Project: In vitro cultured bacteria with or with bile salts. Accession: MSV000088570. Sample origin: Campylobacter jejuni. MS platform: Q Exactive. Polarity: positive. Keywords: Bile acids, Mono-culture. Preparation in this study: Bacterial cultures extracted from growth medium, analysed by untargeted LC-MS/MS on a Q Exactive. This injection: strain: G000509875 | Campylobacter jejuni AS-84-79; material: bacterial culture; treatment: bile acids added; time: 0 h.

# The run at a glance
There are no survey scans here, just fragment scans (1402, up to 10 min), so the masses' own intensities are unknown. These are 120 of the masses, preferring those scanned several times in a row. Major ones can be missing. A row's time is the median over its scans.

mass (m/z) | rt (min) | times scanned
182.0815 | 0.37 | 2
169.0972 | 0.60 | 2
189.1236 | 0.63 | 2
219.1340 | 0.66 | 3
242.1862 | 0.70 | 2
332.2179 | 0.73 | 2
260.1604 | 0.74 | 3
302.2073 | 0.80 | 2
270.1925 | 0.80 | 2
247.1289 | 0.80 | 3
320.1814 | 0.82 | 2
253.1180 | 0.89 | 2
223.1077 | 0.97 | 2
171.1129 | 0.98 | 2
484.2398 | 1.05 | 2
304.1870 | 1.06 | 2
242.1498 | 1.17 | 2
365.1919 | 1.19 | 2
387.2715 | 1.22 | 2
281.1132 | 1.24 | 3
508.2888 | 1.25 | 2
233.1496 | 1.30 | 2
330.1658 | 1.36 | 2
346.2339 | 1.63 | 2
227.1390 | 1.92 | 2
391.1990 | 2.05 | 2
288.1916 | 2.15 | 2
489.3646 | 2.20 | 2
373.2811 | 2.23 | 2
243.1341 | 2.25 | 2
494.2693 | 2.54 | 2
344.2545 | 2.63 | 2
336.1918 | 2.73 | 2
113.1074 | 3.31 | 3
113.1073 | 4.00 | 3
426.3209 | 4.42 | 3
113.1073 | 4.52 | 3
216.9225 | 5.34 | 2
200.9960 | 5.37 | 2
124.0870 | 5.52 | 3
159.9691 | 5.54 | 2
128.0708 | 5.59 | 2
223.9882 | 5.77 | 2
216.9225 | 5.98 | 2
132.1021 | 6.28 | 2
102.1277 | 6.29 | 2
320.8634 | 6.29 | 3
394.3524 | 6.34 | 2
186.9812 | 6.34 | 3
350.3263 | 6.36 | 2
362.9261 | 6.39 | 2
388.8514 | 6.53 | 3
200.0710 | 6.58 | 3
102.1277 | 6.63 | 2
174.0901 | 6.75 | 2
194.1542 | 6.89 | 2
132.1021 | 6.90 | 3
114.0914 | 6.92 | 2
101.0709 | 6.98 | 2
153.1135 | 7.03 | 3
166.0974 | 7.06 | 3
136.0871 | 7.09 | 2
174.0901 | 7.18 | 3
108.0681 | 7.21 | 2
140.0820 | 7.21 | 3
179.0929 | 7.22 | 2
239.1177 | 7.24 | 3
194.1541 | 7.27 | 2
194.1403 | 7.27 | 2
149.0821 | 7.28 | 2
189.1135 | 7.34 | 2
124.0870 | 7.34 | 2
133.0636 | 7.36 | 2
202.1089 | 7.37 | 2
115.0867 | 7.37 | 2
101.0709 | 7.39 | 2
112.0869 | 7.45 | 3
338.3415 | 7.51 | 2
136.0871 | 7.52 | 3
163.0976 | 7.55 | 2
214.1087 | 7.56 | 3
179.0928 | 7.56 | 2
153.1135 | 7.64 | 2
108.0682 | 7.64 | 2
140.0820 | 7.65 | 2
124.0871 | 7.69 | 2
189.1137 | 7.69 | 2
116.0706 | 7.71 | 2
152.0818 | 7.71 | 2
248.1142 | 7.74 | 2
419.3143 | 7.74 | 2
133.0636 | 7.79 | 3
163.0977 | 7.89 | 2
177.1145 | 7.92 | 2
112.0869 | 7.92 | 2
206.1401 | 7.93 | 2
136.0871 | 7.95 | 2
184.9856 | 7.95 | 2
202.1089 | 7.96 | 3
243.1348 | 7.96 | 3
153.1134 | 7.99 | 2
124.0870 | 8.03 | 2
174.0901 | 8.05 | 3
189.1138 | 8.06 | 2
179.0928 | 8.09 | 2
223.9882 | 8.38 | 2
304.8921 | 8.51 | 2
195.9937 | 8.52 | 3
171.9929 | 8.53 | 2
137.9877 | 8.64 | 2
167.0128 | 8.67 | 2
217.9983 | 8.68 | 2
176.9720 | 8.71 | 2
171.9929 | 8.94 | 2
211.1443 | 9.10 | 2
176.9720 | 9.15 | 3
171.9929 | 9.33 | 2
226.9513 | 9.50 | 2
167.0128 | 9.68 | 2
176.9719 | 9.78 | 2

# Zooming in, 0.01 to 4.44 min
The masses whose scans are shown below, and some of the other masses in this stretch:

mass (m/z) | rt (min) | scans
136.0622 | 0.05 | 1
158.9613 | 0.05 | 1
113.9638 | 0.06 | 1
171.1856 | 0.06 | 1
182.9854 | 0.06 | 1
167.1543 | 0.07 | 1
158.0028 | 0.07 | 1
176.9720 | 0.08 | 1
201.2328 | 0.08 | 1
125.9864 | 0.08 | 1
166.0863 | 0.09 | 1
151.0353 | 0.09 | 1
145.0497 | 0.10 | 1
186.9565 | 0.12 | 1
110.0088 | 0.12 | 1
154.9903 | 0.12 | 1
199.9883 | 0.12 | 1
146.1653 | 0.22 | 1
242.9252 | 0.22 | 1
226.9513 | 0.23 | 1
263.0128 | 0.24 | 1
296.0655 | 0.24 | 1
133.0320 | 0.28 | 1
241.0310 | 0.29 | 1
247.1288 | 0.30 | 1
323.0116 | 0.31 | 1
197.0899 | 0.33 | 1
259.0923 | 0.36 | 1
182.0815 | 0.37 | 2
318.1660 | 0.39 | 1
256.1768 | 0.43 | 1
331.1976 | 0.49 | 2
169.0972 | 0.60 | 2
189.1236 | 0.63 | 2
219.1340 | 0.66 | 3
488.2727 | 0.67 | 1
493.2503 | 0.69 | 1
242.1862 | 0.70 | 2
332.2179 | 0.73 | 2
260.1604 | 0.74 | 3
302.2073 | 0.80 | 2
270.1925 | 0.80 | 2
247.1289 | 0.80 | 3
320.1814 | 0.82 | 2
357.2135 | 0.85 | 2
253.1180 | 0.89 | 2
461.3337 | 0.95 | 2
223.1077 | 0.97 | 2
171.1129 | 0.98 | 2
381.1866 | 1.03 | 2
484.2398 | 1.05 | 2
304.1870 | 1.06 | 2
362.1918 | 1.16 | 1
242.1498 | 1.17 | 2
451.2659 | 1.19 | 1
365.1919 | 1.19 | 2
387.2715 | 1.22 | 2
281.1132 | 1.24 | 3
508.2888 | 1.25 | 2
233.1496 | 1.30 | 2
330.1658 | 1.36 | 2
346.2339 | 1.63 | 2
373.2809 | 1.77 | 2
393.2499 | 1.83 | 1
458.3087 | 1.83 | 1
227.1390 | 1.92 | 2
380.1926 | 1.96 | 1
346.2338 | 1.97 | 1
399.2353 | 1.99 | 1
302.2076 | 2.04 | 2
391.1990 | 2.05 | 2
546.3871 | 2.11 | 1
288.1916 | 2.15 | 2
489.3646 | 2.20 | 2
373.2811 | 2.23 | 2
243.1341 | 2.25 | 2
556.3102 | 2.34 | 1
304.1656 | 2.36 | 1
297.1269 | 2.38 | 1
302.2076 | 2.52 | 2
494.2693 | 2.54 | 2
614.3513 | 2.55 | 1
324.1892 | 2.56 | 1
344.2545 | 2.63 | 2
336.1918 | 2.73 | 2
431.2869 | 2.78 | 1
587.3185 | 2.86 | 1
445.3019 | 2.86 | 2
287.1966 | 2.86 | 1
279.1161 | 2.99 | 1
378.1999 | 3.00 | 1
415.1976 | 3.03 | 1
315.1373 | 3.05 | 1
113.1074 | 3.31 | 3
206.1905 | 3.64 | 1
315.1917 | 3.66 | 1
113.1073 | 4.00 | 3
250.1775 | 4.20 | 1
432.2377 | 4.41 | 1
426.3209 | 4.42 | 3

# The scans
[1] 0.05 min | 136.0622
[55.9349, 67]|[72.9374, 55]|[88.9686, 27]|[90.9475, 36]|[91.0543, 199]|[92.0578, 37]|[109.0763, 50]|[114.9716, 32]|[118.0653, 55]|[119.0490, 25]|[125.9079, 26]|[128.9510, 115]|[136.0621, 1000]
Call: Best ion formula, uncertain: C5H6N5+.

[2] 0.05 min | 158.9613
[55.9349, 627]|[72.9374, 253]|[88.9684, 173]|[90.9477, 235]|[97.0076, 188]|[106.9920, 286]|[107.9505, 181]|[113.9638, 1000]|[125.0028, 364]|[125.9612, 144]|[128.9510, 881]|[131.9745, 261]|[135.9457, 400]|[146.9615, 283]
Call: Reads as salt cluster ion.

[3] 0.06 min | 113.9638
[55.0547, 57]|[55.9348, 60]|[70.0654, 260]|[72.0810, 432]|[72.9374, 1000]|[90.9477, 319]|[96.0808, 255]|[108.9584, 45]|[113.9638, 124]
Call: Unassigned.

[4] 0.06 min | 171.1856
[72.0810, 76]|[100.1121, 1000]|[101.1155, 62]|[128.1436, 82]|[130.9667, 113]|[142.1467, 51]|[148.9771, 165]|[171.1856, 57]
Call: C10H23N2+; most likely C10H22N2 as [M+H]+. No structure assigned. This scan alone may not settle the call.
Ranked candidates for C10H22N2 [M+H]+:
  N,N,N',N'-tetraethylethene-1,2-diamine, CCN(C=CN(CC)CC)CC: 0.16
  none of these: 0.84
Assigned peaks:
  72.0810: C4H10N+ loss of C6H13N
  100.1121: C6H14N+ loss of C4H9N
  128.1436: C8H18N+ loss of C2H5N
  171.1856: C10H23N2+ precursor

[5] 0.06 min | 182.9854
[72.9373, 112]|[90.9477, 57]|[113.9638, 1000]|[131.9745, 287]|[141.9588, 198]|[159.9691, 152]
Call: Reads as inorganic or metal-containing ion.

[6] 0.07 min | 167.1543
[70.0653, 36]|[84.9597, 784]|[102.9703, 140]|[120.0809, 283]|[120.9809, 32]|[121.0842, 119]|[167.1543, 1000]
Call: Best ion formula, uncertain: C10H19N2+. Possibly formed in the source. Some main peaks are unassigned, so the spectrum may be mixed.

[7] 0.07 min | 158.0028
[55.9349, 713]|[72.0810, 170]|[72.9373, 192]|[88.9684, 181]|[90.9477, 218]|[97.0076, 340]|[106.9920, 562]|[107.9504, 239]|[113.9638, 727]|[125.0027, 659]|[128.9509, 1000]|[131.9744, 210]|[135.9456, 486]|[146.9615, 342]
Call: Reads as inorganic or metal-containing ion.

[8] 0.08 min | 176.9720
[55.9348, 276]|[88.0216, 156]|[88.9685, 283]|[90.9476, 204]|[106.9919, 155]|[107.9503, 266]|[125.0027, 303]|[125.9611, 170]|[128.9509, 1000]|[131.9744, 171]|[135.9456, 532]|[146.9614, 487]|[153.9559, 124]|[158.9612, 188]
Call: Reads as inorganic or metal-containing ion.

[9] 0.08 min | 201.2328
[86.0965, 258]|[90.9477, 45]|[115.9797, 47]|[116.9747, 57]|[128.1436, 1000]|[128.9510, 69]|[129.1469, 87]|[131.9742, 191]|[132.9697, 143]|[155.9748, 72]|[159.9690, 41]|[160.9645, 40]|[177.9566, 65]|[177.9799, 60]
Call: C12H29N2+; most likely C12H28N2 as [M+H]+. No structure assigned.
Ranked candidates for C12H28N2 [M+H]+:
  N,N,N',N'-tetraethylbutane-1,4-diamine, CCN(CC)CCCCN(CC)CC: 0.10
  none of these: 0.90
Assigned peaks:
  86.0965: C5H12N+ loss of C7H17N
  128.1436: C8H18N+ loss of C4H11N

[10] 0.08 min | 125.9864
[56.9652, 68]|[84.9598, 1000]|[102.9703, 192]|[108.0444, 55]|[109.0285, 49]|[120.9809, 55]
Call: Reads as calcium adduct ion (CaC3H4NO2+).

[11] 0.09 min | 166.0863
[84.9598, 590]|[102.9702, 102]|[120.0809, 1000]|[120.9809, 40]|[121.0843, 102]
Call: [M+H]+ of C9H11NO2; best candidate, uncertain: Phenylalanine, NC(Cc1ccccc1)C(=O)O.
Ranked candidates for C9H11NO2 [M+H]+:
  Phenylalanine, NC(Cc1ccccc1)C(=O)O: 0.50
  none of these: 0.50
Assigned peaks:
  120.0809: C8H10N+ loss of CH2O2

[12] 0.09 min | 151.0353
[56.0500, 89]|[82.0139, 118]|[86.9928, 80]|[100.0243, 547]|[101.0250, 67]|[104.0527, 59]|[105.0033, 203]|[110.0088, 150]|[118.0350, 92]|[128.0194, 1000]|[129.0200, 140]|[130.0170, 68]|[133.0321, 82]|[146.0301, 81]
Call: Reads as magnesium adduct ion (MgC5H7N2O2+).

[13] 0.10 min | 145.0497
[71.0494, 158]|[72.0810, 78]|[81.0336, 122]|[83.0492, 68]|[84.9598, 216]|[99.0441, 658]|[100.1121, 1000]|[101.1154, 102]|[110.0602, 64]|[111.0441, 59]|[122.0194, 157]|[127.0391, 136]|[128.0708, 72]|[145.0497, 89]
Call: Ion formula C6H9O4+; adduct and structure open. Some main peaks are unassigned, so the spectrum may be mixed.

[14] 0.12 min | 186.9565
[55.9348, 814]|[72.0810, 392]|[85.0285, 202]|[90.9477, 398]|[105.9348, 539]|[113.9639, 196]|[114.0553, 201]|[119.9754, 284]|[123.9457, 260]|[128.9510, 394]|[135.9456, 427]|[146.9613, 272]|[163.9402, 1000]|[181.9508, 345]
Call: Reads as inorganic or metal-containing ion.

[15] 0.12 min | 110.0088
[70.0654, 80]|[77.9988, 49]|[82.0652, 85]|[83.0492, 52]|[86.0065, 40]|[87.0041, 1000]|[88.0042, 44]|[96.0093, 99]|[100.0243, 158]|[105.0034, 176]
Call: Reads as magnesium adduct ion (MgC3H4NO2+).

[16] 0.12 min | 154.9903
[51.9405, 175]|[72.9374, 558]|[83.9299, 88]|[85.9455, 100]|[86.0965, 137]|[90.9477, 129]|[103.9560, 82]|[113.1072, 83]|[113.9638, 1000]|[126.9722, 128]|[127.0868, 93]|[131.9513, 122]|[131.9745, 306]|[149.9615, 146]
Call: Reads as inorganic or metal-containing ion.

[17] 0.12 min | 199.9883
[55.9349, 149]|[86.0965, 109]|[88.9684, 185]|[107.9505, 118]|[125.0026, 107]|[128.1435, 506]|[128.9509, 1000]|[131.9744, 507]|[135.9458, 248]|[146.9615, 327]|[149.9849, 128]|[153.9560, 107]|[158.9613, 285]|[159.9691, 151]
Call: Reads as inorganic or metal-containing ion.

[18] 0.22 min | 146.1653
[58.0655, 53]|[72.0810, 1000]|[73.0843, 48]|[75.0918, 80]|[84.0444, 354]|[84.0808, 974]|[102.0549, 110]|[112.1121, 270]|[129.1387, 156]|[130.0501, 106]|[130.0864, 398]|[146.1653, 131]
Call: [M+H]+ of C7H19N3: spermidine, NCCCCNCCCN. Some main peaks are unassigned, so the spectrum may be mixed.

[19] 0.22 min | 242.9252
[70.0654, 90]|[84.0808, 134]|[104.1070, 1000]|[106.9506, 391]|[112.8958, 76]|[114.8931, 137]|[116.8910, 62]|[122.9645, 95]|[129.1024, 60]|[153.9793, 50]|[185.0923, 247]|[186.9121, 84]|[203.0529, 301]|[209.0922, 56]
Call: Reads as inorganic or metal-containing ion. This scan alone may not settle the call.

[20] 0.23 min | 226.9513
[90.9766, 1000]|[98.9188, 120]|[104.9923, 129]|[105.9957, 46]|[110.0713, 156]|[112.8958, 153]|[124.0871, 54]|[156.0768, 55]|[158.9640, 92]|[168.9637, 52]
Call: Reads as salt cluster ion.

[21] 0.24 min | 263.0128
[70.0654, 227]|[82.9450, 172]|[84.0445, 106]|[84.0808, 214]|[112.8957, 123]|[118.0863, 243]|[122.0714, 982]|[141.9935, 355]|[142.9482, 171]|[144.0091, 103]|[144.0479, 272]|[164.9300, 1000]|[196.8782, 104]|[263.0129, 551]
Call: Ion formula C6H12N2NaO4S2+; adduct and structure open. Another ion of the same compound would help confirm this.

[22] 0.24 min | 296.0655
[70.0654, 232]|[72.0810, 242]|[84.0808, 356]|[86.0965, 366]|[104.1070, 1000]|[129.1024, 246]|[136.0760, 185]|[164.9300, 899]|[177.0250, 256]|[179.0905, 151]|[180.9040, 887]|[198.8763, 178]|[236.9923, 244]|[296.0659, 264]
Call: Best ion formula, uncertain: C8H20KNO6P+. Another ion of the same compound would help confirm this.

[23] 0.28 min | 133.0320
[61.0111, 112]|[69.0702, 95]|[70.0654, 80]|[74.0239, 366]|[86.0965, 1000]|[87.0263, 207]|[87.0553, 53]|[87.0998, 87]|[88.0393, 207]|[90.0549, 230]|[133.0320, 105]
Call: Mass differences fit CH2O2 to 87.0263. Low-mass fragments fit 87.0553 C3H7N2O+, 69.0702 C5H9+.

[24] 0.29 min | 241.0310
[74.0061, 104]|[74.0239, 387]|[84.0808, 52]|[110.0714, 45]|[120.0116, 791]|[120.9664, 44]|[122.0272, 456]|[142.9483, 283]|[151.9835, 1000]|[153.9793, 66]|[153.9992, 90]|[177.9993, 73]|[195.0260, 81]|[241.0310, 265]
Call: Neutral formula C6H12N2O4S2 ([M+H]+); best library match Cystine, SMILES NC(CSSCC(N)C(=O)O)C(=O)O. No standard was run, so an isomer is possible.
Assigned peaks:
  74.0061: C2H4NS+ loss of C4H9NO4S
  74.0239: C2H4NO2+ loss of C4H9NO2S2
  120.0116: C3H6NO2S+ loss of C3H7NO2S
  122.0272: C3H8NO2S+ loss of C3H5NO2S
  151.9835: C3H6NO2S2+ loss of C3H7NO2
  153.9992: C3H8NO2S2+ loss of C3H5NO2
  177.9993: C5H8NO2S2+ loss of CH5NO2
  195.0260: C5H11N2O2S2+ loss of CH2O2
  241.0310: C6H13N2O4S2+ precursor

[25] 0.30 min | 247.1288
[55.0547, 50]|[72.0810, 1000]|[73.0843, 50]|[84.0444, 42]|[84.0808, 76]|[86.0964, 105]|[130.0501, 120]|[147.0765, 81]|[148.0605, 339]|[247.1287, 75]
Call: C10H19N2O5+; most likely C10H18N2O5 as [M+H]+. No structure assigned.
Assigned peaks:
  55.0547: C4H7+ loss of C6H12N2O5
  72.0810: C4H10N+ loss of C6H9NO5
  84.0444: C4H6NO+ loss of C6H13NO4
  84.0808: C5H10N+ loss of C5H9NO5
  86.0964: C5H12N+ loss of C5H7NO5
  130.0501: C5H8NO3+ loss of C5H11NO2
  147.0765: C5H11N2O3+ loss of C5H8O2
  148.0605: C5H10NO4+ loss of C5H9NO
  247.1287: C10H19N2O5+ precursor

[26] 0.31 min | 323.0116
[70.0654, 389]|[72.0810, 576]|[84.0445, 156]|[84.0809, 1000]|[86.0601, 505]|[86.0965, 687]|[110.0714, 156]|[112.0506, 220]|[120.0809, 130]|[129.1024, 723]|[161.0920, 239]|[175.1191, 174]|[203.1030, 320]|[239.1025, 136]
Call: Low-mass fragments fit 120.0809 C8H10N+, 112.0506 C4H6N3O+, 110.0714 C5H8N3+, 86.0965 C5H12N+, 86.0601 C4H8NO+, 84.0809 C5H10N+, 84.0445 C4H6NO+, 72.0810 C4H10N+, 70.0654 C4H8N+.

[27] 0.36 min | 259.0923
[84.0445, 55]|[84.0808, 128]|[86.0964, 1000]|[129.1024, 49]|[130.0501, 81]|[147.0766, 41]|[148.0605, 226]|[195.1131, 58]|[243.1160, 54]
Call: Ion formula C10H15N2O6+; adduct and structure open.
Ranked candidates:
  Glu-glu, NC(CCC(=O)O)C(=O)NC(CCC(=O)O)C(=O)O as [M+H-H2O]+: 0.06
  PyroGlu-Glu, O=C(O)CCC(NC(=O)C1CCC(=O)N1)C(=O)O as [M+H]+: 0.06
  .gamma.-Glutamyl-L-glutamic Acid, NC(CCC(=O)NC(CCC(=O)O)C(=O)O)C(=O)O as [M+H-H2O]+: 0.03
  none of these: 0.85
Assigned peaks:
  84.0445: C4H6NO+ loss of C6H9NO5
  84.0808: C5H10N+ loss of C5H5NO6
  86.0964: C5H12N+ loss of C5H3NO6
  129.1024: C6H13N2O+ loss of C4H2O5
  130.0501: C5H8NO3+ loss of C5H7NO3
  147.0766: C5H11N2O3+ loss of C5H4O3
  148.0605: C5H10NO4+ loss of C5H5NO2

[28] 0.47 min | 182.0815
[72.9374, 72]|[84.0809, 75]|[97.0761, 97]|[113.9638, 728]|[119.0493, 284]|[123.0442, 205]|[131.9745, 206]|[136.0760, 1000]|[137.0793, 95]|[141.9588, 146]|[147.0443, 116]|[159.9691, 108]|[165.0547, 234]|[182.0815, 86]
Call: Ion formula C9H12NO3+; adduct and structure open. Possibly formed in the source.
Assigned peaks:
  84.0809: C5H10N+ loss of C4H2O3
  119.0493: C8H7O+ loss of CH5NO2
  123.0442: C7H7O2+ loss of C2H5NO
  136.0760: C8H10NO+ loss of CH2O2
  147.0443: C9H7O2+ loss of H2O + NH3
  165.0547: C9H9O3+ loss of NH3
  182.0815: C9H12NO3+ precursor

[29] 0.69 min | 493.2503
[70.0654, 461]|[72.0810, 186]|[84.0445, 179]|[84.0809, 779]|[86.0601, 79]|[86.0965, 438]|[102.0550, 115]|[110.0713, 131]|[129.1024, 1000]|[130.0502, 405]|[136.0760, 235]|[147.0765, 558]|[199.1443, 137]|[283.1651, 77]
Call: C20H37N4O10+; most likely C10H18N2O5 as [2M+H]+. No structure assigned. Another ion of the same compound would help confirm this.
Assigned peaks:
  70.0654: C4H8N+
  72.0810: C4H10N+
  84.0445: C4H6NO+
  84.0809: C5H10N+
  86.0601: C4H8NO+
  86.0965: C5H12N+
  102.0550: C4H8NO2+
  110.0713: C5H8N3+
  129.1024: C6H13N2O+
  130.0502: C5H8NO3+
  136.0760: C8H10NO+
  147.0765: C5H11N2O3+
  199.1443: C10H19N2O2+
  283.1651: C14H23N2O4+

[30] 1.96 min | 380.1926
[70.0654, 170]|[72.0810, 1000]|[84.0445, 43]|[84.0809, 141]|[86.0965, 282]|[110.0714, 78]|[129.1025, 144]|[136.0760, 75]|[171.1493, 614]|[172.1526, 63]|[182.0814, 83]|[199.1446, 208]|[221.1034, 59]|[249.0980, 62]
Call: Best ion formula, uncertain: C17H26N5O5+. This scan alone may not settle the call.
Assigned peaks:
  70.0654: C4H8N+
  72.0810: C4H10N+
  84.0445: C4H6NO+
  84.0809: C5H10N+
  86.0965: C5H12N+
  110.0714: C5H8N3+
  129.1025: C6H13N2O+
  136.0760: C8H10NO+
  171.1493: C9H19N2O+
  182.0814: C9H12NO3+ loss of C8H14N4O2
  199.1446: C10H19N2O2+ loss of C7H7N3O3
  221.1034: C10H13N4O2+ loss of C7H13NO3
  249.0980: C11H13N4O3+ loss of C6H13NO2

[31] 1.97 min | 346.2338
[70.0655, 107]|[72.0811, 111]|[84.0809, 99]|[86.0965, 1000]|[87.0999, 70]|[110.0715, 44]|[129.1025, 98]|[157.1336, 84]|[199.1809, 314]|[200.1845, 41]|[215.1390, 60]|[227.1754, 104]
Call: [M+H]+ of C16H31N3O5; a weak lead is Leu-Leu-Thr, CC(C)CC(N)C(=O)NC(CC(C)C)C(=O)NC(C(=O)O)C(C)O or something close to it.
Assigned peaks:
  70.0655: C4H8N+
  72.0811: C4H10N+
  84.0809: C5H10N+
  86.0965: C5H12N+
  110.0715: C5H8N3+
  129.1025: C6H13N2O+
  157.1336: C8H17N2O+ loss of C8H15NO4
  199.1809: C11H23N2O+ loss of C5H9NO4
  215.1390: C10H19N2O3+ loss of C6H13NO2
  227.1754: C12H23N2O2+ loss of C4H9NO3

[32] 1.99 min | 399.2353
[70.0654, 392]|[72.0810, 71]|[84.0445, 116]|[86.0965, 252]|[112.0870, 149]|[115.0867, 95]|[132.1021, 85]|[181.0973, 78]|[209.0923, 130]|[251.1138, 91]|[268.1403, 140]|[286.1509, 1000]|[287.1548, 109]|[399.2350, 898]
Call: Reads as magnesium adduct ion (MgC18H35N2O6+).

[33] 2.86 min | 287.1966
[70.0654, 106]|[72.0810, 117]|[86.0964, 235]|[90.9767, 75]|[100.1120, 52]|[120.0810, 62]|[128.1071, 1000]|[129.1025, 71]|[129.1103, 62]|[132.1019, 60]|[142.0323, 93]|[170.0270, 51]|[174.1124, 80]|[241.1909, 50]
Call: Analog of Pro-ile (CCC(C)C(NC(=O)C1CCCN1)C(=O)O); mass difference +58.0419, +C3H6O. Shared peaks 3, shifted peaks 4. Likely C14H26N2O4, observed as [M+H]+. The formula is firmer than the structure.
Assigned peaks:
  70.0654: C4H8N+
  72.0810: C4H10N+
  86.0964: C5H12N+
  120.0810: C8H10N+
  128.1071: C7H14NO+ loss of C7H13NO3
  129.1025: C6H13N2O+ loss of C8H14O3
  132.1019: C6H14NO2+ loss of C8H13NO2
  174.1124: C8H16NO3+ loss of C6H11NO
  241.1909: C13H25N2O2+ loss of CH2O2

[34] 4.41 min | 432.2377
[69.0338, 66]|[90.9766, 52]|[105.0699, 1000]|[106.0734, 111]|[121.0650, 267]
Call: C24H34NO6+; most likely C24H30O6 as [M+NH4]+. No structure assigned.
Assigned peaks:
  69.0338: C4H5O+
  105.0699: C8H9+
  121.0650: C8H9O+

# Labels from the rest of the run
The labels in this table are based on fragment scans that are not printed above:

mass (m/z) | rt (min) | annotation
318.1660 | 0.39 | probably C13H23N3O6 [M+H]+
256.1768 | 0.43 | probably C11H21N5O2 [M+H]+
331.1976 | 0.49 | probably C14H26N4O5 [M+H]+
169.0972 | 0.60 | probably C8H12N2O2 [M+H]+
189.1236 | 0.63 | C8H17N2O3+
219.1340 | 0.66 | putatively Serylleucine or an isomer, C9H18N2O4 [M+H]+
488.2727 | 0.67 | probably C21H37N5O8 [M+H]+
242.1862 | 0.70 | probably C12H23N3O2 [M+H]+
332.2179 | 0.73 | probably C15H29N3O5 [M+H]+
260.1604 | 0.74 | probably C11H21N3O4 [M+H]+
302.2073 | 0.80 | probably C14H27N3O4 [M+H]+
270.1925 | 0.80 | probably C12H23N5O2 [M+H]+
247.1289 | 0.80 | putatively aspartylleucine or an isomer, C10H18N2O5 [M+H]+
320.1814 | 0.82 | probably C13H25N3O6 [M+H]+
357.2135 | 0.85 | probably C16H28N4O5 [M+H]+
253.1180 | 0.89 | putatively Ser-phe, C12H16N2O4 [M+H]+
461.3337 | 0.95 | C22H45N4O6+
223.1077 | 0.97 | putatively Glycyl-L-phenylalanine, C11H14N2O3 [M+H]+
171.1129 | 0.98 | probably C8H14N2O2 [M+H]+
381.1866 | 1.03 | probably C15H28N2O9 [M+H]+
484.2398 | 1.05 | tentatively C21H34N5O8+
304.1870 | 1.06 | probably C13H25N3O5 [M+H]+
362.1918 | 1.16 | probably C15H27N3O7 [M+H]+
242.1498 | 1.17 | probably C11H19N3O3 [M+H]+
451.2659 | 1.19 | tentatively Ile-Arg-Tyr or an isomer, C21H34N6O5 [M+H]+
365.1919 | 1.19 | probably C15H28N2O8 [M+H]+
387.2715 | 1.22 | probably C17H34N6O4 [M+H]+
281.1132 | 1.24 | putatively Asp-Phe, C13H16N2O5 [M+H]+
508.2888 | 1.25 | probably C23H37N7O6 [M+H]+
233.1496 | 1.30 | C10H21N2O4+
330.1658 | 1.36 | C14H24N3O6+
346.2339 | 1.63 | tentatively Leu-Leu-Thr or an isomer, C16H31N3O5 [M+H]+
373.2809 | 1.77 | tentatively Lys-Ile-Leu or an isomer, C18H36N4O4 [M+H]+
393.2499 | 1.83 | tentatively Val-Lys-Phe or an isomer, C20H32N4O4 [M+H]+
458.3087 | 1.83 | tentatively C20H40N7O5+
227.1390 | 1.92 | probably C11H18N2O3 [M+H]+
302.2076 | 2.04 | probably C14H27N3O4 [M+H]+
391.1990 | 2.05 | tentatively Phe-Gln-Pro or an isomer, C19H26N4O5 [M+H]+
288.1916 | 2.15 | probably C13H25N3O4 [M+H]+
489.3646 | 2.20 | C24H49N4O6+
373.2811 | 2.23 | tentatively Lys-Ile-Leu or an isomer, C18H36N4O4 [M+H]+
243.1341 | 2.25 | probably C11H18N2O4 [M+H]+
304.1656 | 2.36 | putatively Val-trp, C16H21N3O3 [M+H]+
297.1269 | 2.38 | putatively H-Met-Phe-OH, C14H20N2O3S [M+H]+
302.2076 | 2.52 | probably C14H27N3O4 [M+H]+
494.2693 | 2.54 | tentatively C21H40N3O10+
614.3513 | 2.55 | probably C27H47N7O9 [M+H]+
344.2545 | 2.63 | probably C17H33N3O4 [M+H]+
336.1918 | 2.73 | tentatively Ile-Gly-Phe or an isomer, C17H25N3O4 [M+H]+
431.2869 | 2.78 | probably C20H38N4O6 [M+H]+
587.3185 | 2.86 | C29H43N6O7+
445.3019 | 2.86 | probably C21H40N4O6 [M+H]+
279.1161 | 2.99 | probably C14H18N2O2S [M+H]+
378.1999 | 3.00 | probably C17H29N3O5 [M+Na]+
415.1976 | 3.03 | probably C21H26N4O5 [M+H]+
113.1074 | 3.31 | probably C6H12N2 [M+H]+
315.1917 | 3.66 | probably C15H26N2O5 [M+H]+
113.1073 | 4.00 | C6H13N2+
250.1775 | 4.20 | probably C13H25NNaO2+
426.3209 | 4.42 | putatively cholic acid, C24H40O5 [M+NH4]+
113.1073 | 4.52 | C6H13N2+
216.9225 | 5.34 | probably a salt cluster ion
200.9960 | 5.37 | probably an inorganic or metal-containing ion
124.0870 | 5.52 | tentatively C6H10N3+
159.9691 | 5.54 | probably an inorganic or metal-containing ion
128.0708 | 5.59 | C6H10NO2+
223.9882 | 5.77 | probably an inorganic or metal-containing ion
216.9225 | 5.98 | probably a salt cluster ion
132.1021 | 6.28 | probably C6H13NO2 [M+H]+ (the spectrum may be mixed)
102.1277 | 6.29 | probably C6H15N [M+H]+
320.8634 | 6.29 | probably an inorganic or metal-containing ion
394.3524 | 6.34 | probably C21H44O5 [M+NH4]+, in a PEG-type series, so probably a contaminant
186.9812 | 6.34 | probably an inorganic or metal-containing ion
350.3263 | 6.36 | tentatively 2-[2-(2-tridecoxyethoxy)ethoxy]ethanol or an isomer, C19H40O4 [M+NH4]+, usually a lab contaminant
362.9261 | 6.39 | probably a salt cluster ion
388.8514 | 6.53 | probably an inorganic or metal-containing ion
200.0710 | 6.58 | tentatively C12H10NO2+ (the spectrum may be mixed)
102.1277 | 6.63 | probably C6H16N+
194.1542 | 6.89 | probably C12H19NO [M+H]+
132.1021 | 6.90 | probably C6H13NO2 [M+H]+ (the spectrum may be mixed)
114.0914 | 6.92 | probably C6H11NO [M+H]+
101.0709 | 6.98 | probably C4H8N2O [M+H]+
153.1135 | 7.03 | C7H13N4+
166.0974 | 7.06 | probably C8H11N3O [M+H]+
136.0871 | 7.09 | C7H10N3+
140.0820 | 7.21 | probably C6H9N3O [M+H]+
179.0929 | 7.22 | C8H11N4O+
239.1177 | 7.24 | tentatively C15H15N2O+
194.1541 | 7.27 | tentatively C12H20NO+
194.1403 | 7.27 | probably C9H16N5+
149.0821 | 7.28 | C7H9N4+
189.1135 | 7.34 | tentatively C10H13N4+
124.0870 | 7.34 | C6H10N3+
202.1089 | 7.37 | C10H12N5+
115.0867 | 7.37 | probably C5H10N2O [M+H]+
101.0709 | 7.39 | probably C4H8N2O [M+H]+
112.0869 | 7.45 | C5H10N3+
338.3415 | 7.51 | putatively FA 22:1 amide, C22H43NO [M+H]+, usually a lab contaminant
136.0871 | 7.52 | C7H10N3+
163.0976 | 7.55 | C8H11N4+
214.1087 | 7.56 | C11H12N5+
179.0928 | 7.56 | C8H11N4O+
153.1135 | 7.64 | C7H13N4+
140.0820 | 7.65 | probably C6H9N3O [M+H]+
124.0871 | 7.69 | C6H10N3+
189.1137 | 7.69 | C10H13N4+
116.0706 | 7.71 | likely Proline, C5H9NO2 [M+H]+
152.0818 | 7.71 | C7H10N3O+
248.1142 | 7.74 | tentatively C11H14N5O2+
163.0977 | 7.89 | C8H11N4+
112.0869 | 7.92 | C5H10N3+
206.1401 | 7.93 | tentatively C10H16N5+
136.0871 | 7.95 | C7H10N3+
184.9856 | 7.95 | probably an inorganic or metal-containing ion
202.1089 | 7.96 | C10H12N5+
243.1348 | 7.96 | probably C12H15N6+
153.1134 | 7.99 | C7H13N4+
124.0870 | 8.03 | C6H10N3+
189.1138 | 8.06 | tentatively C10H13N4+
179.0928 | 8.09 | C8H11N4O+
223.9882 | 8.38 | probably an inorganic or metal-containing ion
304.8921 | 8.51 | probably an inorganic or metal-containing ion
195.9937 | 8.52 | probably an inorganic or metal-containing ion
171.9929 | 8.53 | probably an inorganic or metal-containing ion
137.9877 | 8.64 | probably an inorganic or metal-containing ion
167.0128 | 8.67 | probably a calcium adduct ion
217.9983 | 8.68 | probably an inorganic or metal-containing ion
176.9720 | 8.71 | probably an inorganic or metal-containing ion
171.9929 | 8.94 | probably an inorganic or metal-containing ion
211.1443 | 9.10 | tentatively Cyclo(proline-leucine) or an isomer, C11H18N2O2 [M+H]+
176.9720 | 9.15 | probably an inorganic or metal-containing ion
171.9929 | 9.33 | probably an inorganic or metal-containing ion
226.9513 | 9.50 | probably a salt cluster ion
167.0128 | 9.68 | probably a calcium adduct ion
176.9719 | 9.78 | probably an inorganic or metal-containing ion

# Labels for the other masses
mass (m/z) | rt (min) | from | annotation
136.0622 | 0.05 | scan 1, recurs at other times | tentatively C5H6N5+ (perhaps background, or a peak's tail)
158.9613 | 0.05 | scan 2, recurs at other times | probably a salt cluster ion (perhaps background, or a peak's tail)
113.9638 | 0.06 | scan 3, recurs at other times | unlabelled (perhaps background, or a peak's tail)
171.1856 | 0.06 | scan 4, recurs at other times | probably C10H22N2 [M+H]+ (perhaps background, or a peak's tail)
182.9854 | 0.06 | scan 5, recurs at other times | probably an inorganic or metal-containing ion (perhaps background, or a peak's tail)
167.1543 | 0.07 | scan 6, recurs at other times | tentatively C10H19N2+ (the spectrum may be mixed) (perhaps background, or a peak's tail)
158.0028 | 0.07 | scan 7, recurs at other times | probably an inorganic or metal-containing ion (perhaps background, or a peak's tail)
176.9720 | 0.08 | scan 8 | probably an inorganic or metal-containing ion
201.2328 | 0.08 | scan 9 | probably C12H28N2 [M+H]+
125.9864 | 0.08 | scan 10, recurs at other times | probably a calcium adduct ion (perhaps background, or a peak's tail)
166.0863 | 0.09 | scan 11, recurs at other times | tentatively Phenylalanine, C9H11NO2 [M+H]+ (perhaps background, or a peak's tail)
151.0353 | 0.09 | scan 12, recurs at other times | probably a magnesium adduct ion (perhaps background, or a peak's tail)
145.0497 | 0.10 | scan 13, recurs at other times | probably C6H9O4+ (the spectrum may be mixed) (perhaps background, or a peak's tail)
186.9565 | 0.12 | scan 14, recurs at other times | probably an inorganic or metal-containing ion (perhaps background, or a peak's tail)
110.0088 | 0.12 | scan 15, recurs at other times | probably a magnesium adduct ion (perhaps background, or a peak's tail)
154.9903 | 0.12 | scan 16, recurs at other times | probably an inorganic or metal-containing ion (perhaps background, or a peak's tail)
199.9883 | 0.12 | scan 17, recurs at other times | probably an inorganic or metal-containing ion (perhaps background, or a peak's tail)
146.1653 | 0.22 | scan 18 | likely spermidine, C7H19N3 [M+H]+ (the spectrum may be mixed)
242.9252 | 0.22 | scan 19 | probably an inorganic or metal-containing ion
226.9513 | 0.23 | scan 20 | probably a salt cluster ion
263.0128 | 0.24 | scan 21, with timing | probably [M+Na]+ of the molecule that gives 241.0310 (putatively Cystine)
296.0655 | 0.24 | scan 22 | tentatively C8H20KNO6P+
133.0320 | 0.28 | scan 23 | unlabelled
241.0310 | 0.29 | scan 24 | putatively Cystine, C6H12N2O4S2 [M+H]+
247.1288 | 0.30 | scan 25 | probably C10H18N2O5 [M+H]+
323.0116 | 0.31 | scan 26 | unlabelled
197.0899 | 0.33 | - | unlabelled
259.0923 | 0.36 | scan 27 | C10H15N2O6+
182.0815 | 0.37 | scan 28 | C9H12NO3+
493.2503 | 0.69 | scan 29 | probably C10H18N2O5 [2M+H]+
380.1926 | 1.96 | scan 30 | tentatively C17H26N5O5+
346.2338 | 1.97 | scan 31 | tentatively Leu-Leu-Thr or an isomer, C16H31N3O5 [M+H]+
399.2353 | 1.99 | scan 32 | probably a magnesium adduct ion
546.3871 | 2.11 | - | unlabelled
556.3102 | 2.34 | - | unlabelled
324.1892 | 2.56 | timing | probably [M+Na]+ of the molecule that gives 302.2076 (C14H27N3O4)
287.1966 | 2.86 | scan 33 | probably C14H26N2O4 [M+H]+
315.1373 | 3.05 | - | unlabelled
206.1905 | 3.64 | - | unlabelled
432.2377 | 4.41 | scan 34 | probably C24H30O6 [M+NH4]+
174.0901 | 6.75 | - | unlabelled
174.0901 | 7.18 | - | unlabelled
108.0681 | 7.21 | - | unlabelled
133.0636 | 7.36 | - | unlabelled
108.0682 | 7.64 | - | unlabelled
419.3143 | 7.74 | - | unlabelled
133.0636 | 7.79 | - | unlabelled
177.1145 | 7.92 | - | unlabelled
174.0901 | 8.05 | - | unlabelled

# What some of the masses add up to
- At 0.29 min, 2 masses probably come from one molecule, putatively Cystine (C6H12N2O4S2): 241.0310 [M+H]+ and 263.0128 [M+Na]+.
- At 2.52 min, 2 masses probably come from one molecule, C14H27N3O4: 302.2076 [M+H]+ and 324.1892 [M+Na]+.